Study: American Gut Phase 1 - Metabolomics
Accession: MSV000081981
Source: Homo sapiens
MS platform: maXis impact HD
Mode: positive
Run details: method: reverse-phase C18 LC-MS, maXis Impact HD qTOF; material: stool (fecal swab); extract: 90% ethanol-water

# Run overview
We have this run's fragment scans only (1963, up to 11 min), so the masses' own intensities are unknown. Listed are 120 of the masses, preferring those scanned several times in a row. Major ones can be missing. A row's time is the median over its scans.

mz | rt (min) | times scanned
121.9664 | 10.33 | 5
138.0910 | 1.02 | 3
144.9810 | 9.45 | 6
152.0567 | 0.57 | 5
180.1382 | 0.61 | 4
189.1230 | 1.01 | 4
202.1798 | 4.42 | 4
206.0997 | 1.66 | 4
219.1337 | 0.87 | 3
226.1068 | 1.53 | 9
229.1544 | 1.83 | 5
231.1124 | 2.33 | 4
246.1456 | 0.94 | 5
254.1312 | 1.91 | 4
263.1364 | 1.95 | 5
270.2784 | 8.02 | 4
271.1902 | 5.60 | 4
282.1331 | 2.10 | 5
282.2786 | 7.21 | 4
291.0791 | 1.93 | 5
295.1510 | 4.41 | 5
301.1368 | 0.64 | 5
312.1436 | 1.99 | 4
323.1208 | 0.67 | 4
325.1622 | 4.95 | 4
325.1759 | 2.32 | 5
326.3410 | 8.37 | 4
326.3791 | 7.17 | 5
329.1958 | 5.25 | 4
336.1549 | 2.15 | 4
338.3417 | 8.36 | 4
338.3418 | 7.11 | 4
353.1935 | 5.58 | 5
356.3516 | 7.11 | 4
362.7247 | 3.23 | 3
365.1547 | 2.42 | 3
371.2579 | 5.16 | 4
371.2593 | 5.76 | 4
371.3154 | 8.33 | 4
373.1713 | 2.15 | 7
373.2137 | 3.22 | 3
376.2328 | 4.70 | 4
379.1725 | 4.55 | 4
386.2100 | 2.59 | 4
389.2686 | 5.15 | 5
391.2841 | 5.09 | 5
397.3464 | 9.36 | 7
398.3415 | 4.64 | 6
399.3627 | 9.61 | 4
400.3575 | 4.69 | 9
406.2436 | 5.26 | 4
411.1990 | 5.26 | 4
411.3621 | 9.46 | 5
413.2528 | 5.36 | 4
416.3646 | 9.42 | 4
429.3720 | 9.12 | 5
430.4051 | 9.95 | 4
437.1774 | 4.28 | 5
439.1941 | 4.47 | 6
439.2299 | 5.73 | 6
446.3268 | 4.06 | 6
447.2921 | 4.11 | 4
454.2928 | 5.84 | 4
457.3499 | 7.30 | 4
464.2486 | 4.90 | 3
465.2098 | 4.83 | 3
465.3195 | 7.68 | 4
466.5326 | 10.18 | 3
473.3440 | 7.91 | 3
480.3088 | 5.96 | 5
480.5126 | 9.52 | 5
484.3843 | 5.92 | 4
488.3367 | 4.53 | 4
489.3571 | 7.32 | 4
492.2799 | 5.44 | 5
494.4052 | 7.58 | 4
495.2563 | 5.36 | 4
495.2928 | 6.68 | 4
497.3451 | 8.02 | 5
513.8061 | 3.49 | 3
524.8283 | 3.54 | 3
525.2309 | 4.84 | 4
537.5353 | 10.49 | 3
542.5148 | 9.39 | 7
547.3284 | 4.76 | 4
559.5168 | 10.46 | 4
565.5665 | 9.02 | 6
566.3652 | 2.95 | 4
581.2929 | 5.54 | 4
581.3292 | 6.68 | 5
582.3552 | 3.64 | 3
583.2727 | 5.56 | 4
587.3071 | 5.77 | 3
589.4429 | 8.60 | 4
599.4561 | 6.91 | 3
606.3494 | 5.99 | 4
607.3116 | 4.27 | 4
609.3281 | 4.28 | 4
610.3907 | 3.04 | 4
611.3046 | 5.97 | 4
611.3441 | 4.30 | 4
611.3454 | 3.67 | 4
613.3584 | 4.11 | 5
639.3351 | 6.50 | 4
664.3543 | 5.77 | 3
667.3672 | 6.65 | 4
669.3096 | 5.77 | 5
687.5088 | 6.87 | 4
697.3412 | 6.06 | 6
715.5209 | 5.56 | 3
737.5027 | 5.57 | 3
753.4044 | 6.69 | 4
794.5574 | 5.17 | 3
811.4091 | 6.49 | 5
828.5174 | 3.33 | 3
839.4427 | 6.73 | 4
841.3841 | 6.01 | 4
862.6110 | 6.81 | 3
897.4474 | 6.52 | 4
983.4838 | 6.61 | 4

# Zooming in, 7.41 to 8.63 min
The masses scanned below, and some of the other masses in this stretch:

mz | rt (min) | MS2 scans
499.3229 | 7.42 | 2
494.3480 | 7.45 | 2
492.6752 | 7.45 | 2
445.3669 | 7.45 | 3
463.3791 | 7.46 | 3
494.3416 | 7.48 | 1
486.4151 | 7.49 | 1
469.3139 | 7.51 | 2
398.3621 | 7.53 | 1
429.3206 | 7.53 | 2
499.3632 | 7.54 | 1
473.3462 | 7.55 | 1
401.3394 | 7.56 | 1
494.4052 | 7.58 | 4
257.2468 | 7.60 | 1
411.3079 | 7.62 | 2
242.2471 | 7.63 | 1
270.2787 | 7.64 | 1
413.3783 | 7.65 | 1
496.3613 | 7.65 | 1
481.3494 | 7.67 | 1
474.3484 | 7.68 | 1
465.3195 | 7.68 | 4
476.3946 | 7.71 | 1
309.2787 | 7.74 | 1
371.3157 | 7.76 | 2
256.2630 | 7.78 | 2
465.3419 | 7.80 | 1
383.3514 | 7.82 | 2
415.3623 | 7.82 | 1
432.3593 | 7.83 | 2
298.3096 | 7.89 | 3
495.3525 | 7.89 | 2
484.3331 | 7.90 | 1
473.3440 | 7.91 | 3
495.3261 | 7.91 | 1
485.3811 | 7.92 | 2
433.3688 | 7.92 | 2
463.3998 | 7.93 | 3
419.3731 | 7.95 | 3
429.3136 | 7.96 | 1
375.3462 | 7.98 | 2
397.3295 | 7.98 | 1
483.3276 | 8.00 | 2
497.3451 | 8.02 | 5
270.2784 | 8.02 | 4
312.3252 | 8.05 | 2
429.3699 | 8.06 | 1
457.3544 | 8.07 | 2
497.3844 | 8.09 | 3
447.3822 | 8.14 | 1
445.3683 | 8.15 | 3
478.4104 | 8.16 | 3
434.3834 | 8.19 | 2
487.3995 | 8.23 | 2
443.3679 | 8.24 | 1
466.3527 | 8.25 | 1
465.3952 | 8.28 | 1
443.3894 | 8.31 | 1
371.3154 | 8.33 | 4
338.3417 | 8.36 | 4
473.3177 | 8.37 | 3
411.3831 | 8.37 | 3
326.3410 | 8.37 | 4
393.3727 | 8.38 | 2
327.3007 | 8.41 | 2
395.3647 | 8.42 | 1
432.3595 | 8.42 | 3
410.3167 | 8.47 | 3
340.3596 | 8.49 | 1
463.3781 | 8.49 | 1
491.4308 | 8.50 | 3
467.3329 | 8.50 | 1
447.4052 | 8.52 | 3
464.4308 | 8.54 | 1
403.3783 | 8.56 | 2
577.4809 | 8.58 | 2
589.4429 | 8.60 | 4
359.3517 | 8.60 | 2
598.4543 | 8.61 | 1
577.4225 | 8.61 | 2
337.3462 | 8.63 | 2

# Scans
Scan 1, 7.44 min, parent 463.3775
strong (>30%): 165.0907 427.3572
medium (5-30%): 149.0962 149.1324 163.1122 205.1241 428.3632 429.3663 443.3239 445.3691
[M+H]+ of C29H50O4; a weak lead is Cc1c(C)c2c(c(C)c1O)CCC(C)(CCCC(C)CCCC(C)(O)CCCC(C)(C)O)O2 or something close to it. Class: Prenol lipids.
Possible structures for C29H50O4 [M+H]+ (probability):
- Cc1c(C)c2c(c(C)c1O)CCC(C)(CCCC(C)CCCC(C)(O)CCCC(C)(C)O)O2, p=37%
- CC1=C(C)C(=O)C(CCC(C)(O)CCCC(C)CCCC(C)CCCC(C)(C)O)=C(C)C1=O, p=10%
- Cc1c(C)c2c(c(C)c1O)CCC(C)(CCCC(C)CC(O)CC(C)CCCC(C)(C)O)O2, p=9%
- Cc1c(C)c2c(c(C)c1O)CC(O)C(C)(CCCC(C)CCCC(C)CCCC(C)CO)O2 (in silico), p=4%
- something else, p=40%
Peak assignments:
- 149.0962 C10H13O+
- 149.1324 C11H17+
- 163.1122 C11H15O+
- 165.0907 C10H13O2+
- 427.3572 C29H47O2+ (2 H2O lost)

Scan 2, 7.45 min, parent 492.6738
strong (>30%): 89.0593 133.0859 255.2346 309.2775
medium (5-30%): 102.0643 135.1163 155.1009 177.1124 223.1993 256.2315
Low-mass fragments fit 135.1163 C10H15+, 133.0859 C6H13O3+, 89.0593 C4H9O2+. Often a marker: 133.0859 (polyethylene glycol unit), 89.0593 (polyethylene glycol unit); isomers are possible.

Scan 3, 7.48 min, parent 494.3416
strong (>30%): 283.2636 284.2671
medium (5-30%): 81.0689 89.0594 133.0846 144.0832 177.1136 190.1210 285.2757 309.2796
Best ion formula, uncertain: C26H49NNaO6+. This scan alone may not settle the call.
Peak assignments:
- 81.0689 C6H9+
- 190.1210 C12H16NO+
- 283.2636 C18H35O2+
- 309.2796 C20H37O2+

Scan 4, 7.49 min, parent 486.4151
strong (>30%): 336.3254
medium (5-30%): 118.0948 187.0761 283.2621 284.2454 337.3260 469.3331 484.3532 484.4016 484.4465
Best ion formula, uncertain: C28H56NO5+.
Peak assignments:
- 283.2621 C18H35O2+
- 336.3254 C22H42NO+

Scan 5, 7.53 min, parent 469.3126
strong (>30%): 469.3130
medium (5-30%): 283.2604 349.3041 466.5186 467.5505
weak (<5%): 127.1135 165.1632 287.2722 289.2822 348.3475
Best ion formula, uncertain: C24H46NaO7+. Another ion of the same compound would help confirm this.

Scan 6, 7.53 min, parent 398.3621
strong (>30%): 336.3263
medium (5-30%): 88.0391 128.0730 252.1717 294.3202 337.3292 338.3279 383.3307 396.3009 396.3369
Best ion formula, uncertain: C24H48NO3+.
Peak assignments:
- 88.0391 C3H6NO2+
- 336.3263 C22H42NO+ (C2H6O2 lost)

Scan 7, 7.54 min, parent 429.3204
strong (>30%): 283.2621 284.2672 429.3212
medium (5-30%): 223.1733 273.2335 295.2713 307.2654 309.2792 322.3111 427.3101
Best ion formula, uncertain: C24H45O6+.

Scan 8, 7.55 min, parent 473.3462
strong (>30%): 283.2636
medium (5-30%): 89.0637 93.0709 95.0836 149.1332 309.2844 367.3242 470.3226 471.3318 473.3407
Best ion formula, uncertain: C26H49O7+.
Peak assignments:
- 283.2636 C18H35O2+
- 473.3407 C26H49O7+ (precursor)

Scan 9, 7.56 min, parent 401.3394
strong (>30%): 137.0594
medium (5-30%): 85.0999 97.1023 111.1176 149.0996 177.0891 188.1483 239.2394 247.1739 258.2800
Likely formula C27H44O2 ([M+H]+, ion C27H45O2+). This scan alone may not settle the call.
Possible structures for C27H44O2 [M+H]+ (probability):
- 2,8-dimethyl-2-(4,8,12-trimethyltridecyl)chromen-6-ol, Cc1cc(O)cc2c1OC(C)(CCCC(C)CCCC(C)CCCC(C)C)C=C2, p=13%
- CC(=CCCC1(C)CCc2cc(O)cc(C)c2O1)CCCC(C)CCCC(C)C, p=7%
- CC(=CCCC(C)CCCC1(C)CCc2cc(O)cc(C)c2O1)CCCC(C)C, p=6%
- CC(C)=CCCC(C)CCCC(C)CCCC1(C)CCc2cc(O)cc(C)c2O1, p=5%
- something else, p=69%
Peak assignments:
- 137.0594 C8H9O2+

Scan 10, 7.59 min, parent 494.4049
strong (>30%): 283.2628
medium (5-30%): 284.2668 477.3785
Composition C26H56NO7+; not identified further. Some main peaks are unassigned, so the spectrum may be mixed.

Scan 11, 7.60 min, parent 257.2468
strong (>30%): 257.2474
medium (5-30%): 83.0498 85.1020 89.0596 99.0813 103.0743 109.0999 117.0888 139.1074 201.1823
Composition C16H33O2+; not identified further.

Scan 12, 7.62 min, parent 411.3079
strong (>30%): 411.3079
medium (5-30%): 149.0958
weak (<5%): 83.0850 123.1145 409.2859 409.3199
Likely formula C22H44O5 ([M+Na]+, ion C22H44NaO5+). Another ion of the same compound would help confirm this.
Peak assignments:
- 83.0850 C6H11+
- 149.0958 C10H13O+
- 411.3079 C22H44NaO5+ (precursor)

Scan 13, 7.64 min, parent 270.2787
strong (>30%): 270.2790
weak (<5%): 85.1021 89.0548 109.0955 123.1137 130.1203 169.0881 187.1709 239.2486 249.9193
Composition C17H36NO+; not identified further. This scan alone may not settle the call.

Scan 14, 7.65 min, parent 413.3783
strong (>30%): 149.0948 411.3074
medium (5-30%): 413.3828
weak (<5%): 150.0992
Composition C29H49O+; not identified further. This scan alone may not settle the call. Some main peaks are unassigned, so the spectrum may be mixed.

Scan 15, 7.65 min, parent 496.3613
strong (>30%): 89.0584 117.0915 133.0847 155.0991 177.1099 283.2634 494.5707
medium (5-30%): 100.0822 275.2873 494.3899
Best ion formula, uncertain: C28H50NO6+. This scan alone may not settle the call.

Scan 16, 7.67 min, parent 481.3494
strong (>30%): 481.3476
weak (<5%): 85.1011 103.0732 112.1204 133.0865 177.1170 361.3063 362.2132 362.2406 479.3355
Best ion formula, uncertain: C26H50NaO6+. Another ion of the same compound would help confirm this.

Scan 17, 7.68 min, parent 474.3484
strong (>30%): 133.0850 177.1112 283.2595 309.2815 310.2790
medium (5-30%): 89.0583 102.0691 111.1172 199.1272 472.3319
Low-mass fragments fit 111.1172 C8H15+.

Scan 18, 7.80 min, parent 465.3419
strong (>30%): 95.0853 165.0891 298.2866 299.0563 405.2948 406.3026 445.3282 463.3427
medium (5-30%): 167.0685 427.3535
Low-mass fragments fit 95.0853 C7H11+.

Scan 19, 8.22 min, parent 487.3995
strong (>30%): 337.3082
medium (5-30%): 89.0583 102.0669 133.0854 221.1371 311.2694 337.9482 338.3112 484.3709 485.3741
Best ion formula, uncertain: C28H55O6+.
Peak assignments:
- 337.3082 C22H41O2+

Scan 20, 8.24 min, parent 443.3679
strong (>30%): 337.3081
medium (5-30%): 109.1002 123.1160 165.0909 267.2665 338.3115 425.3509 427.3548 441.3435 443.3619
Low-mass fragments fit 123.1160 C9H15+, 109.1002 C8H13+.

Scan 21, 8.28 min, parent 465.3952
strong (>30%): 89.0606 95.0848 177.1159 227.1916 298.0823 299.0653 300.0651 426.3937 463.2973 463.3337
Low-mass fragments fit 95.0848 C7H11+.

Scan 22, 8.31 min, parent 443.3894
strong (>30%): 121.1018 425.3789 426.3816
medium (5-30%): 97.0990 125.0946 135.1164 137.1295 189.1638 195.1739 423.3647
Composition C30H51O2+; not identified further. Class: Prenol lipids.
Peak assignments:
- 121.1018 C9H13+
- 135.1164 C10H15+
- 189.1638 C14H21+
- 195.1739 C13H23O+
- 425.3789 C30H49O+ (H2O lost)

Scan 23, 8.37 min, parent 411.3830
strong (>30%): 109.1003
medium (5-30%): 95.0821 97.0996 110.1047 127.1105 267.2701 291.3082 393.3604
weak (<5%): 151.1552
Likely formula C26H50O3 ([M+H]+, ion C26H51O3+). This scan alone may not settle the call.
Possible structures for C26H50O3 [M+H]+ (probability):
- 4-(oxolan-2-yl)butan-2-yl octadecanoate, CCCCCCCCCCCCCCCCCC(=O)OC(C)CCC1CCCO1, p=14%
- something else, p=86%
Peak assignments:
- 109.1003 C8H13+
- 127.1105 C8H15O+

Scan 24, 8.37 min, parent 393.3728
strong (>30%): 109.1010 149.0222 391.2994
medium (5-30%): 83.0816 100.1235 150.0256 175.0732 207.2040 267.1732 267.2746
Best ion formula, uncertain: C26H49O2+. This scan alone may not settle the call.
Peak assignments:
- 109.1010 C8H13+

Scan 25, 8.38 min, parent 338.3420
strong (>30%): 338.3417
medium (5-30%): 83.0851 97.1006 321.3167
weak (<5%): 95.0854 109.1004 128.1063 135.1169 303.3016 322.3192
Composition C22H44NO+; not identified further. Class: Fatty Acyls.
Peak assignments:
- 83.0851 C6H11+
- 95.0854 C7H11+
- 97.1006 C7H13+
- 109.1004 C8H13+
- 128.1063 C7H14NO+
- 135.1169 C10H15+
- 338.3417 C22H44NO+ (precursor)

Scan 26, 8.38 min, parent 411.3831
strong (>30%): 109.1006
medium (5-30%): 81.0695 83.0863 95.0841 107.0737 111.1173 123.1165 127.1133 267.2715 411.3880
Likely formula C26H50O3 ([M+H]+, ion C26H51O3+).
Peak assignments:
- 81.0695 C6H9+
- 109.1006 C8H13+
- 111.1173 C8H15+
- 123.1165 C9H15+

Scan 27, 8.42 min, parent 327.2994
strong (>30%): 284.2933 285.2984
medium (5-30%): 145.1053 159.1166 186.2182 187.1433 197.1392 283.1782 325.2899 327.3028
Best ion formula, uncertain: C19H39N2O2+.
Peak assignments:
- 159.1166 C12H15+
- 187.1433 C9H19N2O2+
- 284.2933 C18H38NO+ (HNCO lost)
- 327.3028 C19H39N2O2+ (precursor)

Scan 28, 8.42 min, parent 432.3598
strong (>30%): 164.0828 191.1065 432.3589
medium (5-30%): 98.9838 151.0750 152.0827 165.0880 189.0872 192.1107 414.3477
Ranked ion formulas (unconfirmed): C24H51NO3P+ 0.21; C26H46N3O2+ 0.09.

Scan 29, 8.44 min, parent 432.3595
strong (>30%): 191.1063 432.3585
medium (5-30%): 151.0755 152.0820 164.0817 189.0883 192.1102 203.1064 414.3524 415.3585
Ranked ion formulas (unconfirmed): C26H46N3O2+ 0.28; C24H51NO3P+ 0.18. Low-mass fragments fit 151.0755 C9H11O2+.

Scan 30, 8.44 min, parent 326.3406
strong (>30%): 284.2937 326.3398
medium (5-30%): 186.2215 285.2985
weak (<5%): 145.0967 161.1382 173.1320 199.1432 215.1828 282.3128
Best ion formula, uncertain: C21H44NO+.
Peak assignments:
- 186.2215 C12H28N+
- 284.2937 C18H38NO+ (C3H6 lost)
- 326.3398 C21H44NO+ (precursor)

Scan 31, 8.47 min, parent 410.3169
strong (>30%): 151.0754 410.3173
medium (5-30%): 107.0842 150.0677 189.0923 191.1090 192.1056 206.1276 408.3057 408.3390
Unknown.

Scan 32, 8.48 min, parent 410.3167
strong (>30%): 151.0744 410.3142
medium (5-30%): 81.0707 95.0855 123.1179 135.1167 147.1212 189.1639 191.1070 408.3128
Low-mass fragments fit 135.1167 C10H15+, 95.0855 C7H11+.

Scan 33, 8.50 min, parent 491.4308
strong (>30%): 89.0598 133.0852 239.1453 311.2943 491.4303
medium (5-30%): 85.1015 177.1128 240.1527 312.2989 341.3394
Likely formula C28H58O6 ([M+H]+, ion C28H59O6+).

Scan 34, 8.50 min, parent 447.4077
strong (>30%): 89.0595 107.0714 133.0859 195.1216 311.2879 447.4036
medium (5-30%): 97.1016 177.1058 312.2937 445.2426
Low-mass fragments fit 133.0859 C6H13O3+, 97.1016 C7H13+, 89.0595 C4H9O2+. Often a marker: 133.0859 (polyethylene glycol unit), 89.0595 (polyethylene glycol unit); isomers are possible.

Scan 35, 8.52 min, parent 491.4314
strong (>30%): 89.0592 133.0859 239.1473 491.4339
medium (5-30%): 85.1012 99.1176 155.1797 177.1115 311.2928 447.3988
Ranked ion formulas (unconfirmed): C28H59O6+ 0.50. If right, neutral C28H58O6, [M+H]+. Under C28H59O6+: peaks explained: 239.1473 C10H23O6+, 155.1797 C11H23+, 85.1012 C6H13+.

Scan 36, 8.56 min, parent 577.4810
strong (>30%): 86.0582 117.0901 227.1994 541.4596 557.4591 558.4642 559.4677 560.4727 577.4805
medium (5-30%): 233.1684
Best ion formula, uncertain: C36H65O5+.

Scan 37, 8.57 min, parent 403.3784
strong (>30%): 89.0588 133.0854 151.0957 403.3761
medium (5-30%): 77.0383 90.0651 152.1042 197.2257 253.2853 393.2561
Likely formula C24H50O4 ([M+H]+, ion C24H51O4+). This scan alone may not settle the call.
Possible structures for C24H50O4 [M+H]+ (probability):
- 2-[2-(2-octadecoxyethoxy)ethoxy]ethanol, CCCCCCCCCCCCCCCCCCOCCOCCOCCO, p=35%
- something else, p=65%
Peak assignments:
- 77.0383 C6H5+
- 151.0957 C6H15O4+
- 197.2257 C14H29+
- 403.3761 C24H51O4+ (precursor)

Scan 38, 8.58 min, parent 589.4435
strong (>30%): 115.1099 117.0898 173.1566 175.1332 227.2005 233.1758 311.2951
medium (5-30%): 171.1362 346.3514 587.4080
Best ion formula, uncertain: C36H61O6+. This scan alone may not settle the call.

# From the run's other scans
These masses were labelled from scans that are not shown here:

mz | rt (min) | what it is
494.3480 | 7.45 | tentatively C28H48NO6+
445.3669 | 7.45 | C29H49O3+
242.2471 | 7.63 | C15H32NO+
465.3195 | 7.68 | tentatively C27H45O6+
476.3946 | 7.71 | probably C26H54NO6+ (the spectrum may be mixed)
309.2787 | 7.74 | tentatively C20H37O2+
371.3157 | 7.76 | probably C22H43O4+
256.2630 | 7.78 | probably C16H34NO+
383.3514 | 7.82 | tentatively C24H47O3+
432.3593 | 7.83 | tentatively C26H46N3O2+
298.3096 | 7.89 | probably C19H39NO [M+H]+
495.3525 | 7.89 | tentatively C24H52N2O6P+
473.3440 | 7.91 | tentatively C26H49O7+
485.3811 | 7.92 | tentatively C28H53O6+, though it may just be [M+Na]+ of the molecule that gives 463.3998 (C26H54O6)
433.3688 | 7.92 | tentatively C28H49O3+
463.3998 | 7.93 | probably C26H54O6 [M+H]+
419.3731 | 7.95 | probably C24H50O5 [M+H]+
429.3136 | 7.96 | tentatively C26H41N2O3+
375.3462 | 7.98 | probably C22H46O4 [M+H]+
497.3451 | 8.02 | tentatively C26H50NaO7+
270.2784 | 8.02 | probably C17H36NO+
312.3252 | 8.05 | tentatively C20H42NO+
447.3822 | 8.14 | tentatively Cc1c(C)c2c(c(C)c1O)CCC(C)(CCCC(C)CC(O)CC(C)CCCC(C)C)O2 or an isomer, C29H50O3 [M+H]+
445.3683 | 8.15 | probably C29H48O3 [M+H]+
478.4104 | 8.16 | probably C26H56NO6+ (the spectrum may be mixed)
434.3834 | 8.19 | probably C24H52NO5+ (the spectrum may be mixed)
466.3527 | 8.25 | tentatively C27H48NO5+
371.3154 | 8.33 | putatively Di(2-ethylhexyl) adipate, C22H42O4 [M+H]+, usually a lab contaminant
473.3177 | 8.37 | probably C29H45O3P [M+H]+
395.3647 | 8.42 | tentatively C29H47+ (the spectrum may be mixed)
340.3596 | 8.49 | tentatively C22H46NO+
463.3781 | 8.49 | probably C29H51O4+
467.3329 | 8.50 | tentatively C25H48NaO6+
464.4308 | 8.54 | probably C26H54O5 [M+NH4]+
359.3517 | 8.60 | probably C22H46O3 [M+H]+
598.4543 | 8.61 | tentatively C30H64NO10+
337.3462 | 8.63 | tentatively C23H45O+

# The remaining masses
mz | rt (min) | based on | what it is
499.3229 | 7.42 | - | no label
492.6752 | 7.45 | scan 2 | no label
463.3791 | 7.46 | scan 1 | tentatively Cc1c(C)c2c(c(C)c1O)CCC(C)(CCCC(C)CCCC(C)(O)CCCC(C)(C)O)O2 or an isomer, C29H50O4 [M+H]+
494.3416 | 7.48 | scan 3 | tentatively C26H49NNaO6+
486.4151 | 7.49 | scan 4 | tentatively C28H56NO5+
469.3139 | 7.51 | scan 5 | tentatively C24H46NaO7+
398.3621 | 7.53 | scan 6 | tentatively C24H48NO3+
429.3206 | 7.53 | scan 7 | tentatively C24H45O6+
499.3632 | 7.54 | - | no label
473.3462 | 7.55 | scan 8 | tentatively C26H49O7+
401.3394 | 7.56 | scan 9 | probably C27H44O2 [M+H]+
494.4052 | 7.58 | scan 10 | probably C26H56NO7+ (the spectrum may be mixed)
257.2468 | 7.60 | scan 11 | probably C16H33O2+
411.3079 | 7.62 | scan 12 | probably C22H44O5 [M+Na]+
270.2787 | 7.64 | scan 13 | probably C17H36NO+
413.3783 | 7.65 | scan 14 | probably C29H49O+ (the spectrum may be mixed)
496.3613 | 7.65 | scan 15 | tentatively C28H50NO6+
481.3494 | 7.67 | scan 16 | tentatively C26H50NaO6+
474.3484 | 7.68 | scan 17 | no label
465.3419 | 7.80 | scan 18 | no label
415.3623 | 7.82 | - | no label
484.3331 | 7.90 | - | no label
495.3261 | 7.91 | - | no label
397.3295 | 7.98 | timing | probably [M+Na]+ of the molecule that gives 375.3462 (C22H46O4)
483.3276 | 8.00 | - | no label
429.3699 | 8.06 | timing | probably [M+H-H2O]+ of the molecule that gives 447.3822 (C29H50O3)
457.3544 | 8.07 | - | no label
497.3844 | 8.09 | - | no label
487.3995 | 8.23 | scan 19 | tentatively C28H55O6+
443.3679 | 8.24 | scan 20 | no label
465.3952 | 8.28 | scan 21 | no label
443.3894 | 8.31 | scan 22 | C30H51O2+
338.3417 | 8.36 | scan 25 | C22H44NO+
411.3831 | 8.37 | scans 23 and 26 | probably C26H50O3 [M+H]+
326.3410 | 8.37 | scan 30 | tentatively C21H44NO+
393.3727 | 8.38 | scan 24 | tentatively C26H49O2+
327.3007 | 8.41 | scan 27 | tentatively C19H39N2O2+
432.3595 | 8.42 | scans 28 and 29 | no label
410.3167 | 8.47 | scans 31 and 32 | no label
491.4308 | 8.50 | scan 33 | probably C28H58O6 [M+H]+
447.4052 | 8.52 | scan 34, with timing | probably [M+H]+ of the molecule that gives 464.4308 (C26H54O5)
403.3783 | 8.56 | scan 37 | probably C24H50O4 [M+H]+
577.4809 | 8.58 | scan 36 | tentatively C36H65O5+
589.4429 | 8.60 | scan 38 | tentatively C36H61O6+
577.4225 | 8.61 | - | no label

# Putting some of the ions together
- At 7.98 min, 2 masses probably come from one molecule, C22H46O4: 375.3462 [M+H]+ and 397.3295 [M+Na]+.
- At 8.14 min, 2 masses probably come from one molecule, tentatively Cc1c(C)c2c(c(C)c1O)CCC(C)(CCCC(C)CC(O)CC(C)CCCC(C)C)O2 or an isomer (C29H50O3): 447.3822 [M+H]+ and 429.3699 [M+H-H2O]+.
- At 8.54 min, 2 masses probably come from one molecule, C26H54O5: 464.4308 [M+NH4]+ and 447.4052 [M+H]+.